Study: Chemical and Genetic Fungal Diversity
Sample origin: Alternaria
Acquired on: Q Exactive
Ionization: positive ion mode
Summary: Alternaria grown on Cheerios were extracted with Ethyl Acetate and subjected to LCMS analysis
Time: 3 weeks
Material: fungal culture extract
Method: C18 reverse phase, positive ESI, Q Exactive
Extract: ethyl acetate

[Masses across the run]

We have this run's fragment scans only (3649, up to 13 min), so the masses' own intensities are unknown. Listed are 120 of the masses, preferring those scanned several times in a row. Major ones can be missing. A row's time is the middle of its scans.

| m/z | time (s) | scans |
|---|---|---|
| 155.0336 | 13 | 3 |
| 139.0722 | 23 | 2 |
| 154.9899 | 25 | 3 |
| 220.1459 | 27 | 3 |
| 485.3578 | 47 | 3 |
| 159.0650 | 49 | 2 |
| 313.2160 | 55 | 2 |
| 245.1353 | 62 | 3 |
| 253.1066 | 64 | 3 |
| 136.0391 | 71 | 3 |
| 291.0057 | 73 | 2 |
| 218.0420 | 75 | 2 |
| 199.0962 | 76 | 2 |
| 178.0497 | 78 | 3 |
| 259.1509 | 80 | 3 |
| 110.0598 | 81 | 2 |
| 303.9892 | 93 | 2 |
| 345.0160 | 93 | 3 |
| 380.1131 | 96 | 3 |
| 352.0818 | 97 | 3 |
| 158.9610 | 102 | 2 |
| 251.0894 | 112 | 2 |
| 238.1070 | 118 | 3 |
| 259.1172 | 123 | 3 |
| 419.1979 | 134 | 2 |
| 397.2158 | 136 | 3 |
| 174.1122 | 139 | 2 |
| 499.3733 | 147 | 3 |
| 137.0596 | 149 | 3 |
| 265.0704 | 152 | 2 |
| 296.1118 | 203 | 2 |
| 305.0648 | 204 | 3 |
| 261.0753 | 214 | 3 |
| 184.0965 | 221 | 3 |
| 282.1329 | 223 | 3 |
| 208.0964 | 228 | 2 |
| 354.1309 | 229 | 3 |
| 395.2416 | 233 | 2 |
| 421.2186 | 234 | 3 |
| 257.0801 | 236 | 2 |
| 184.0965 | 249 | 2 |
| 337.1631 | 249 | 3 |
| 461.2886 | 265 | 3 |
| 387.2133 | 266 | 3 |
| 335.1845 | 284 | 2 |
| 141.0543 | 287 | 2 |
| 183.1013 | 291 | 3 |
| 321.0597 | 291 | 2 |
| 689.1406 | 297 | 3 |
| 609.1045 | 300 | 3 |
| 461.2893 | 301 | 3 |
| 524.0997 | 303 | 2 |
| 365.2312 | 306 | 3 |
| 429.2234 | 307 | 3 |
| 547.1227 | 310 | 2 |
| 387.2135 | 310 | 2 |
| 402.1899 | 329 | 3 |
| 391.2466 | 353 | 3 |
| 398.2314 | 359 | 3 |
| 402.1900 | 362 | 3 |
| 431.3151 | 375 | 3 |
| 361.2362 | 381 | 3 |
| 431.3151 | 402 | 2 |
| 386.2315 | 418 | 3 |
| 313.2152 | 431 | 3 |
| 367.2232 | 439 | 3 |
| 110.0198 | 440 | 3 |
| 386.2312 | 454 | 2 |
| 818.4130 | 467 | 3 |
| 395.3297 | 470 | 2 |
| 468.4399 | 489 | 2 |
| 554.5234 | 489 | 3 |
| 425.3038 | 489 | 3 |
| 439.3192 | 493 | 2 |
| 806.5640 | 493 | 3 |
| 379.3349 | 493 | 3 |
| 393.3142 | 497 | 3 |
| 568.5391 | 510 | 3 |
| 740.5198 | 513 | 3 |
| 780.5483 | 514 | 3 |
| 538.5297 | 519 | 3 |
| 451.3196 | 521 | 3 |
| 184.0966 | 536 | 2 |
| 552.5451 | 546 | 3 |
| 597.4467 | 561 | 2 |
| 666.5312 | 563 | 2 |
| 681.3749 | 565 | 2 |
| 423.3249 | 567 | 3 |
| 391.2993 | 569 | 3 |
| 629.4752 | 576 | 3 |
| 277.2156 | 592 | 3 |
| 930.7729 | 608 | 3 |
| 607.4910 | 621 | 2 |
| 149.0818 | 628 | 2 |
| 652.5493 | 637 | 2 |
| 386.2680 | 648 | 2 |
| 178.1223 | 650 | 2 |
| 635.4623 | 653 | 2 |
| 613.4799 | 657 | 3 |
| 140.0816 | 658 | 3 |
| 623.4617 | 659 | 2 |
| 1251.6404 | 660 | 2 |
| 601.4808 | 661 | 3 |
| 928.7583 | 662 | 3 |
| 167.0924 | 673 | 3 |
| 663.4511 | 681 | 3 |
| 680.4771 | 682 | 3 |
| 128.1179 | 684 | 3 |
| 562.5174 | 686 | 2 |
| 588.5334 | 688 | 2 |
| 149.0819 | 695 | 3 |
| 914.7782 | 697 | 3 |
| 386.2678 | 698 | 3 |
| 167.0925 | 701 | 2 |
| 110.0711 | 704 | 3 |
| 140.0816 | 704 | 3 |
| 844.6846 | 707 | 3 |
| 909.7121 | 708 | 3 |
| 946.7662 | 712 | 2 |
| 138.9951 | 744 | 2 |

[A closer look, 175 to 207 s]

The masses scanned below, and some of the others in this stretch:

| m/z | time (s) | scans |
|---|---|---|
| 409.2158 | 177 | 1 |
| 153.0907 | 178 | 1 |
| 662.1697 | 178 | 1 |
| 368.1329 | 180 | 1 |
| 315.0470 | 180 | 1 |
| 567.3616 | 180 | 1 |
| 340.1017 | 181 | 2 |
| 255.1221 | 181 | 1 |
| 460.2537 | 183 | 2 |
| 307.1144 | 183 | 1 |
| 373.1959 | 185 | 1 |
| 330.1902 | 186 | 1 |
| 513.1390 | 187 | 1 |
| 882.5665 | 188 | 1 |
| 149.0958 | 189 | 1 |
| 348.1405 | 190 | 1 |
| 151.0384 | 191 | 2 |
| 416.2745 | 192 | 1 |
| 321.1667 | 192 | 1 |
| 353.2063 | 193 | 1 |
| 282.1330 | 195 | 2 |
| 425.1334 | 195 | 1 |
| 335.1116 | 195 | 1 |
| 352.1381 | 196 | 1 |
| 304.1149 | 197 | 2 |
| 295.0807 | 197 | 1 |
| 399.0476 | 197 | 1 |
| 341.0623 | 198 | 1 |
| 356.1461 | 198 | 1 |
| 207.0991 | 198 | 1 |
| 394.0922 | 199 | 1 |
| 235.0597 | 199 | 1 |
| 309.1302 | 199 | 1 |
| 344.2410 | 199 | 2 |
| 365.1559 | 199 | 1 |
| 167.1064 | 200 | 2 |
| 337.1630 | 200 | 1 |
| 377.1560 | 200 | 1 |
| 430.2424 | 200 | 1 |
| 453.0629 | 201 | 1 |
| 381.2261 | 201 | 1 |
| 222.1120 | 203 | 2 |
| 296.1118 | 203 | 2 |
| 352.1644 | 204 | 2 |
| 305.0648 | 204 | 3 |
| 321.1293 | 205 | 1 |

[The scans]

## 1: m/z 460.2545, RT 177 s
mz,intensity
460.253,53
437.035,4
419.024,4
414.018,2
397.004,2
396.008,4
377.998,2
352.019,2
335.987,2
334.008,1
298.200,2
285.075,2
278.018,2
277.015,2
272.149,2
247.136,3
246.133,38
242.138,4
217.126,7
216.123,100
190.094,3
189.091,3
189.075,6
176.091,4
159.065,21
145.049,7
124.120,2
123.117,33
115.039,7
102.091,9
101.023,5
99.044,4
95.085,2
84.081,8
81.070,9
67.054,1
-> Ion C22H38NO9+, likely [M+H]+ of C22H37NO9; structure open. Estimated probability 0.83.
Peak formulas, by exact mass:
  m/z 81.070 C6H9+
  m/z 84.081 C5H10N+
  m/z 99.044 C5H7O2+
  m/z 101.023 C4H5O3+
  m/z 102.091 C5H12NO+
  m/z 115.039 C5H7O3+
  m/z 123.117 C9H15+
  m/z 145.049 C6H9O4+
  m/z 159.065 C7H11O4+
  m/z 176.091 C7H14NO4+
  m/z 189.075 C8H13O5+
  m/z 216.123 C10H18NO4+
  m/z 242.138 C12H20NO4+
  m/z 246.133 C11H20NO5+
  m/z 460.253 precursor
Structure candidates for C22H37NO9 [M+H]+, most likely first:
  COC(=O)CCC(=O)OC1CC(C)(C)N(CCOC(=O)CCC(=O)OCCO)C(C)(C)C1 (in silico): 20%
  none of these: 80%

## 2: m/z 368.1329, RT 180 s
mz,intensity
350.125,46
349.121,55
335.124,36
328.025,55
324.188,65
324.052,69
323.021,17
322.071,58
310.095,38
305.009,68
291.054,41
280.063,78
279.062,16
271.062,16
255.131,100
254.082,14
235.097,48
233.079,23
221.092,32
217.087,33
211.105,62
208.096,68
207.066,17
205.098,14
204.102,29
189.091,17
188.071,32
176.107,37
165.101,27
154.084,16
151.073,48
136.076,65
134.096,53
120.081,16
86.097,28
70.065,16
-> Tentative composition C17H22NO8+. This scan alone may not settle the call.

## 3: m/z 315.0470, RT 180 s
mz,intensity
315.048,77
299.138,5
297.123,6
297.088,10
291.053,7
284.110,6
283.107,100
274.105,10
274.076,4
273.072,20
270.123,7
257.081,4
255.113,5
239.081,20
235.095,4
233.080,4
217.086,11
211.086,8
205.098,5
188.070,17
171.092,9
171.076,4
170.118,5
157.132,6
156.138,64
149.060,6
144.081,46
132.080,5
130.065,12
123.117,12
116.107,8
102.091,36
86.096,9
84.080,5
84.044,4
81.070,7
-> Reads as metal adduct ion. Estimated probability 0.54.

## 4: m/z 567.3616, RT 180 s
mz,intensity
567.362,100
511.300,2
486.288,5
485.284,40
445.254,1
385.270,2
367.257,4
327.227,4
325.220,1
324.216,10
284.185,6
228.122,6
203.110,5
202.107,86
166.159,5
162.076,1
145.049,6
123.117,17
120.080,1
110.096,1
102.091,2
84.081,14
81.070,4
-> Ion C30H51N2O8+, likely [M+H]+ of C30H50N2O8; structure open. Estimated probability 0.89.
Peak formulas, by exact mass:
  m/z 81.070 C6H9+
  m/z 84.081 C5H10N+
  m/z 123.117 C9H15+
  m/z 145.049 C6H9O4+
  m/z 166.159 C11H20N+
  m/z 202.107 C9H16NO4+
  m/z 228.122 C11H18NO4+
  m/z 284.185 C15H26NO4+
  m/z 324.216 C18H30NO4+
  m/z 327.227 C17H31N2O4+
  m/z 367.257 C20H35N2O4+
  m/z 485.284 C24H41N2O8+ loss of C6H10
  m/z 567.362 precursor

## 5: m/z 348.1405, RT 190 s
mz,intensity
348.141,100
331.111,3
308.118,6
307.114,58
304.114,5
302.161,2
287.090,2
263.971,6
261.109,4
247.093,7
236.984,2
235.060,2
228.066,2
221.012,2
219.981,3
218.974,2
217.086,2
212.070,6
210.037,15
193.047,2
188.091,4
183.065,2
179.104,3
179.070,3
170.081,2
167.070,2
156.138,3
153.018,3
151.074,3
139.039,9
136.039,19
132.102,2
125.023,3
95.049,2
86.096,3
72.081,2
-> Tentative formulas, best first: C11H27NO9P+ 0.50. If right, neutral C11H26NO9P, [M+H]+. Under C11H27NO9P+: assigned product ions: 307.114 C9H24O9P+, 304.114 C9H23NO8P+, 261.109 C8H22O7P+, 247.093 C7H20O7P+, 188.091 C8H14NO4+, 179.070 C10H11O3+, 167.070 C9H11O3+, 156.138 C9H18NO+, 153.018 C7H5O4+, 139.039 C7H7O3+, 136.039 C7H6NO2+, 125.023 C6H5O3+, 95.049 C6H7O+, 86.096 C5H12N+.

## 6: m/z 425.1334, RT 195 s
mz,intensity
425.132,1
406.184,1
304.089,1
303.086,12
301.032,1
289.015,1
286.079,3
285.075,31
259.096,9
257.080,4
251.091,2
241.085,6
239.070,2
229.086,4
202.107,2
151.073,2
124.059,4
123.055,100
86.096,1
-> Tentative formulas, best first: C22H21N2O7+ 0.86. If right, neutral C22H20N2O7, [M+H]+. Under C22H21N2O7+: fragment formulas: 303.086 C16H15O6+, 285.075 C16H13O5+, 259.096 C15H15O4+, 241.085 C15H13O3+, 123.055 C6H7N2O+.

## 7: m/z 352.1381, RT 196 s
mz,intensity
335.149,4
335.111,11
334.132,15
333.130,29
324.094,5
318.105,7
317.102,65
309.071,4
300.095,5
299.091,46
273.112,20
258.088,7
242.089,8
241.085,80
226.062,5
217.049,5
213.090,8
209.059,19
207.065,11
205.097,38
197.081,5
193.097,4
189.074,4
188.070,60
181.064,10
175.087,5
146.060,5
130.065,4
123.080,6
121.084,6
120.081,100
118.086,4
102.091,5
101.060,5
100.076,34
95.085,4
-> Tentative composition C17H22NO7+. Estimated probability 0.61.
Peak formulas, by exact mass:
  m/z 101.060 C5H9O2+
  m/z 123.080 C8H11O+
  m/z 181.064 C13H9O+
  m/z 188.070 C11H10NO2+
  m/z 197.081 C10H13O4+
  m/z 207.065 C11H11O4+
  m/z 209.059 C14H9O2+
  m/z 213.090 C14H13O2+
  m/z 217.049 C12H9O4+
  m/z 241.085 C15H13O3+
  m/z 273.112 C16H17O4+ loss of CH5NO3
  m/z 299.091 C17H15O5+ loss of 2 H2O + NH3
  m/z 317.102 C17H17O6+ loss of H2O + NH3
  m/z 335.111 C17H19O7+ loss of NH3

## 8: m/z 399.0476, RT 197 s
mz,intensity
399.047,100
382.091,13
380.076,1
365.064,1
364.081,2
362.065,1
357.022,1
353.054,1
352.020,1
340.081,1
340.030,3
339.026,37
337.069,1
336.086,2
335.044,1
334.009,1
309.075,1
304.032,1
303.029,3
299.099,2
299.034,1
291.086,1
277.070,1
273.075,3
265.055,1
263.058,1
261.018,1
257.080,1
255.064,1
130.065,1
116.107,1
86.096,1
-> Tentative composition C15H18Cl2N2NaO5+. Another ion of the same compound would help confirm this. Estimated probability 0.73.
Peak formulas, by exact mass:
  m/z 273.075 C13H15ClN2NaO+
  m/z 299.099 C14H16N2NaO4+ loss of CH2Cl2O
  m/z 303.029 C12H13Cl2N2O3+ loss of C3H5NaO2
  m/z 339.026 C13H14Cl2N2NaO3+ loss of C2H4O2
  m/z 399.047 precursor

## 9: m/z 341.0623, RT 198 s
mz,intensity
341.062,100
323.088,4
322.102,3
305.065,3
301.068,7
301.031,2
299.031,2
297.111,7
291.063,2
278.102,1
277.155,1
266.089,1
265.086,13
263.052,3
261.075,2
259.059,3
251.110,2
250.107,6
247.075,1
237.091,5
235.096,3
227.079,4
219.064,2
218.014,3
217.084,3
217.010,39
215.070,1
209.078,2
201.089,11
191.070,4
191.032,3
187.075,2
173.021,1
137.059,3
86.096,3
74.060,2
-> [M+Na]+ of C16H14O7; probably Octoketide 4b, Cc1cc(O)cc2c1C(=O)CC(O)(Cc1cc(=O)cc(O)o1)O2 or a near isomer.

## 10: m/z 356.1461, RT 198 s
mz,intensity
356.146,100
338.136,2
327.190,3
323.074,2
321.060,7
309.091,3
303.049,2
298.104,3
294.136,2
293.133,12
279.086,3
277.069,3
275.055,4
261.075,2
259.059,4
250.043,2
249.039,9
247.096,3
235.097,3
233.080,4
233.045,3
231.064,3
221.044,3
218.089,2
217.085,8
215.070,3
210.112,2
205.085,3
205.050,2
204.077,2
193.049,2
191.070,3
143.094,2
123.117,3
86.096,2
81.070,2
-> Ion C18H23NNaO5+, likely [M+Na]+ of C18H23NO5; structure open. Another ion of the same compound would help confirm this. Estimated probability 0.83.
Peak formulas, by exact mass:
  m/z 81.070 C6H9+
  m/z 86.096 C5H12N+
  m/z 123.117 C9H15+
  m/z 191.070 C11H11O3+
  m/z 193.049 C10H9O4+
  m/z 204.077 C13H11NNa+
  m/z 205.050 C11H9O4+
  m/z 205.085 C12H13O3+
  m/z 210.112 C11H16NO3+
  m/z 215.070 C13H11O3+
  m/z 217.085 C13H13O3+
  m/z 221.044 C11H9O5+
  m/z 231.064 C13H11O4+
  m/z 233.080 C13H13O4+
  m/z 235.097 C13H15O4+
  m/z 247.096 C14H15O4+
  m/z 259.059 C14H11O5+
  m/z 261.075 C14H13O5+ loss of C4H10NNa
  m/z 298.104 C15H17NNaO4+ loss of C3H6O
  m/z 338.136 C18H21NNaO4+ loss of H2O
  m/z 356.146 precursor

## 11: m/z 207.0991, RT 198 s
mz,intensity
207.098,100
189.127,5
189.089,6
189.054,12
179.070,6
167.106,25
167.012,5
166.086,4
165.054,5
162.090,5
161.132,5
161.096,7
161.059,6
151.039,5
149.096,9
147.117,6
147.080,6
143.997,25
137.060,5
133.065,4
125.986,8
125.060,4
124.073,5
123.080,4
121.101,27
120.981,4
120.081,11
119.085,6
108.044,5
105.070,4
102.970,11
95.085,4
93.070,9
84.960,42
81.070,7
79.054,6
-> Mass differences fit H2O to 189.089. Fragments with one fitting formula: 137.060 C8H9O2+, 125.060 C7H9O2+, 123.080 C8H11O+, 95.085 C7H11+, 93.070 C7H9+, 81.070 C6H9+, 79.054 C6H7+.

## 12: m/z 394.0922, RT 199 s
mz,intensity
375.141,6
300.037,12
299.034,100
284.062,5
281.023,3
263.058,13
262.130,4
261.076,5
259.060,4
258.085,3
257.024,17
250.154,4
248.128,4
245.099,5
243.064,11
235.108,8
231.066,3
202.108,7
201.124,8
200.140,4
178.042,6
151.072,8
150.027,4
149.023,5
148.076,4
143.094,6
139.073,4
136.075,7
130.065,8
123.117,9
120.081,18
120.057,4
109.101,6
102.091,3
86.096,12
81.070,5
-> Tentative formulas, best first: C16H21NNaO7S+ 0.25. Fragments with one fitting formula: 136.075 C8H10NO+, 130.065 C9H8N+, 123.117 C9H15+, 120.081 C8H10N+, 109.101 C8H13+, 86.096 C5H12N+. Often a marker: 120.081 (phenylalanine immonium); isomers are possible.

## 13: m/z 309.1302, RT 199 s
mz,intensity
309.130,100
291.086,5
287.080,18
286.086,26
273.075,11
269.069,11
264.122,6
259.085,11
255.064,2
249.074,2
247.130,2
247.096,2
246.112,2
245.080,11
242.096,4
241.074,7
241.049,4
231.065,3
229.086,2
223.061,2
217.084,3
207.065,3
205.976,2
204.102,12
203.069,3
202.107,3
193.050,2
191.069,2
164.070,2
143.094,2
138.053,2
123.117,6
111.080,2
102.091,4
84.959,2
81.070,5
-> Tentative composition C14H22NaO6+. Another ion of the same compound would help confirm this.

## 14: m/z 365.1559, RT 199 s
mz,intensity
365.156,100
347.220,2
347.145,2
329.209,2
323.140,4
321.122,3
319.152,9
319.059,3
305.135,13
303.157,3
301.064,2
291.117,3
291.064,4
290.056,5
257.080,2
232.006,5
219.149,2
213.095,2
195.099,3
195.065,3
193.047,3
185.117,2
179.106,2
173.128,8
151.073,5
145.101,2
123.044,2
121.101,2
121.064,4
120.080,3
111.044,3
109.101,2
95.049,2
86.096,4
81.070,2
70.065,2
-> Tentative formulas, best first: C15H21N6O5+ 0.28. Mass differences fit H2O to 347.145, CH2O2 to 319.152, C2H4O2 to 305.135. Fragments with one fitting formula: 173.128 C8H17N2O2+, 145.101 C11H13+, 123.044 C7H7O2+, 121.064 C8H9O+, 120.080 C8H10N+, 111.044 C6H7O2+, 109.101 C8H13+, 95.049 C6H7O+, 86.096 C5H12N+, 81.070 C6H9+, 70.065 C4H8N+. Often a marker: 120.080 (phenylalanine immonium), 86.096 (leucine or isoleucine immonium); isomers are possible.

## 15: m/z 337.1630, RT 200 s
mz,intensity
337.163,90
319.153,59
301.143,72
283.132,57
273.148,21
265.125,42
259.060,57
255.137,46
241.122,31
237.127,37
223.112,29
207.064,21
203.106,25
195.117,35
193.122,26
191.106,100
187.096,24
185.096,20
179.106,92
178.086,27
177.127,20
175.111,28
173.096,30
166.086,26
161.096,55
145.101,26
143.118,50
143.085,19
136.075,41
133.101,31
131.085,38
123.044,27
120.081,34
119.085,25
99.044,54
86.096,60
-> Mass differences fit H2O to 319.153, 2 H2O to 301.143, 3 H2O to 283.132, C6H10O4 to 191.106. Fragments with one fitting formula: 145.101 C11H13+, 143.118 C7H15N2O+, 143.085 C11H11+, 136.075 C8H10NO+, 133.101 C10H13+, 131.085 C10H11+, 123.044 C7H7O2+, 120.081 C8H10N+, 119.085 C9H11+, 99.044 C5H7O2+, 86.096 C5H12N+. Often a marker: 136.075 (tyrosine immonium), 120.081 (phenylalanine immonium), 86.096 (leucine or isoleucine immonium); isomers are possible.

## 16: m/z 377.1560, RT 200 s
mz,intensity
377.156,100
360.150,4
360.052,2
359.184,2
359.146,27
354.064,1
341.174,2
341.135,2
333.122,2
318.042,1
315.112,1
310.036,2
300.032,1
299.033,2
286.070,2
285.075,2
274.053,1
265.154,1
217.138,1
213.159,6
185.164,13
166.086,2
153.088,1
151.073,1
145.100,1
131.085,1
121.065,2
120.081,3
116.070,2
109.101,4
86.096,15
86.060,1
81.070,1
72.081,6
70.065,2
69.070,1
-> Mass differences fit H2O to 359.146. Fragments with one fitting formula: 121.065 C8H9O+, 120.081 C8H10N+, 116.070 C5H10NO2+, 109.101 C8H13+, 86.096 C5H12N+, 72.081 C4H10N+, 70.065 C4H8N+. Often a marker: 86.096 (leucine or isoleucine immonium); isomers are possible.

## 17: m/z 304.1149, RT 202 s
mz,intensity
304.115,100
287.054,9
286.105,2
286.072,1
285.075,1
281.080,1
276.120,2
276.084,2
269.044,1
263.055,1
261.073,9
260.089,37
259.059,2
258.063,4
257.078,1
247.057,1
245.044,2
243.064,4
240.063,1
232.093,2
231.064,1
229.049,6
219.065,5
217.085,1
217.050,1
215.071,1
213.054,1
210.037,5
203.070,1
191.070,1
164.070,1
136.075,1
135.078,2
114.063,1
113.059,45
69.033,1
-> Tentative composition C14H19NNaO5+. Estimated probability 0.85.
Peak formulas, by exact mass:
  m/z 113.059 C6H9O2+
  m/z 135.078 C7H12NaO+
  m/z 210.037 C7H9NNaO5+ loss of C7H10
  m/z 219.065 C12H11O4+
  m/z 232.093 C11H15NNaO3+ loss of C3H4O2
  m/z 260.089 C12H15NNaO4+ loss of C2H4O
  m/z 261.073 C12H14NaO5+ loss of C2H5N
  m/z 276.120 C13H19NNaO4+ loss of CO
  m/z 286.105 C14H17NNaO4+ loss of H2O
  m/z 304.115 precursor

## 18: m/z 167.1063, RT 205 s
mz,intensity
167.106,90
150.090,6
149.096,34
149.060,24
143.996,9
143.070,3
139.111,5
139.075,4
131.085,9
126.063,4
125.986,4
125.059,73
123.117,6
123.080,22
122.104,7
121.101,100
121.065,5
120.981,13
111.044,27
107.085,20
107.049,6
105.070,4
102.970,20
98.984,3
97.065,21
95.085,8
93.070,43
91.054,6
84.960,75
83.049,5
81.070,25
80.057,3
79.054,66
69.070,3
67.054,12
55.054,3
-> Ion C10H15O2+, likely [M+H]+ of C10H14O2; structure open. Estimated probability 0.76.
Peak formulas, by exact mass:
  m/z 67.054 C5H7+
  m/z 79.054 C6H7+ loss of C4H8O2
  m/z 81.070 C6H9+ loss of C4H6O2
  m/z 83.049 C5H7O+ loss of C5H8O
  m/z 91.054 C7H7+ loss of C3H8O2
  m/z 93.070 C7H9+ loss of C3H6O2
  m/z 95.085 C7H11+ loss of C3H4O2
  m/z 97.065 C6H9O+ loss of C4H6O
  m/z 107.049 C7H7O+ loss of C3H8O
  m/z 107.085 C8H11+ loss of C2H4O2
  m/z 111.044 C6H7O2+ loss of C4H8
  m/z 121.065 C8H9O+ loss of C2H6O
  m/z 123.080 C8H11O+ loss of C2H4O
  m/z 123.117 C9H15+ loss of CO2
  m/z 125.059 C7H9O2+ loss of C3H6
  m/z 131.085 C10H11+ loss of 2 H2O
  m/z 139.111 C9H15O+ loss of CO
  m/z 149.096 C10H13O+ loss of H2O
  m/z 167.106 precursor
Structure candidates for C10H14O2 [M+H]+, most likely first:
  Perillic acid, C=C(C)C1CC=C(C(=O)O)CC1: 20%
  myrtenic acid, CC1(C)C2CC=C(C(=O)O)C1C2: 6%
  none of these: 74%

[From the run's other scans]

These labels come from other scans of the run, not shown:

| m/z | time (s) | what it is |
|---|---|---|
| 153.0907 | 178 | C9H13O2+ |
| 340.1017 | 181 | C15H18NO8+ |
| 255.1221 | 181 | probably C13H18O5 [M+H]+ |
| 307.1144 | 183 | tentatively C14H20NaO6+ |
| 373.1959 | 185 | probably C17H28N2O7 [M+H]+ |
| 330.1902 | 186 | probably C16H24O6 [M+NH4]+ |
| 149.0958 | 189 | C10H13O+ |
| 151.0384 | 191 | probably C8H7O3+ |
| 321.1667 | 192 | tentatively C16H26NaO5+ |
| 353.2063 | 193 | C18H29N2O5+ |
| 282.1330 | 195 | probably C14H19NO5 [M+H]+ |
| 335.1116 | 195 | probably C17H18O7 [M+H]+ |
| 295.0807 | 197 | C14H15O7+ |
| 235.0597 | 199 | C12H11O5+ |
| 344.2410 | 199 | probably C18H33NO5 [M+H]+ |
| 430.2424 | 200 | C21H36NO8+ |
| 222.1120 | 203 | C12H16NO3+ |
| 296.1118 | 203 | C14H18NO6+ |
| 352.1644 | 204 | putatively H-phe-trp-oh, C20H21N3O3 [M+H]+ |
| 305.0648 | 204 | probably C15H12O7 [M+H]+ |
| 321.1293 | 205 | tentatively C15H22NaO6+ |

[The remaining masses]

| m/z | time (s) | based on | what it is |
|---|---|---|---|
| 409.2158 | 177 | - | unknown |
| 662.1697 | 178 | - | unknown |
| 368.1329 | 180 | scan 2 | tentatively C17H22NO8+ |
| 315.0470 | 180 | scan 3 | probably a metal adduct ion |
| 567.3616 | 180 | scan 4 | probably C30H50N2O8 [M+H]+ |
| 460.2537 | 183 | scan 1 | probably C22H37NO9 [M+H]+ |
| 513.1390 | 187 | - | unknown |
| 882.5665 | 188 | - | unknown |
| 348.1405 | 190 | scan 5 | unknown |
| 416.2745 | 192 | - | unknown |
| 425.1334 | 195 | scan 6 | unknown |
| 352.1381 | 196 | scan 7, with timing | probably [M+NH4]+ of the molecule that gives 335.1116 (C17H18O7) |
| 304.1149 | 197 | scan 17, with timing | probably [M+Na]+ of the molecule that gives 282.1330 (C14H19NO5) |
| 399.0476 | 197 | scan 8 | tentatively C15H18Cl2N2NaO5+ |
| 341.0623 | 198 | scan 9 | likely Octoketide 4b or an isomer, C16H14O7 [M+Na]+ |
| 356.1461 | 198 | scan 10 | probably C18H23NO5 [M+Na]+ |
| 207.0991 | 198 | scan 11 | unknown |
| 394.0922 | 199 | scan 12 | unknown |
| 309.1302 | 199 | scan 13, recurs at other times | tentatively C14H22NaO6+ (perhaps background, or a peak's tail) |
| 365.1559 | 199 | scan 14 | unknown |
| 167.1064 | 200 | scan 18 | probably C10H14O2 [M+H]+ |
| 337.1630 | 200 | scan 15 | unknown |
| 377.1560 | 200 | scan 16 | unknown |
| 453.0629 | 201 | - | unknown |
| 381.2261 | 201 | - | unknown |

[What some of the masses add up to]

- At 195 s, 2 masses probably come from one molecule, C14H19NO5: 282.1330 [M+H]+ and 304.1149 [M+Na]+.
- At 195 s, 2 masses probably come from one molecule, C17H18O7: 335.1116 [M+H]+ and 352.1381 [M+NH4]+.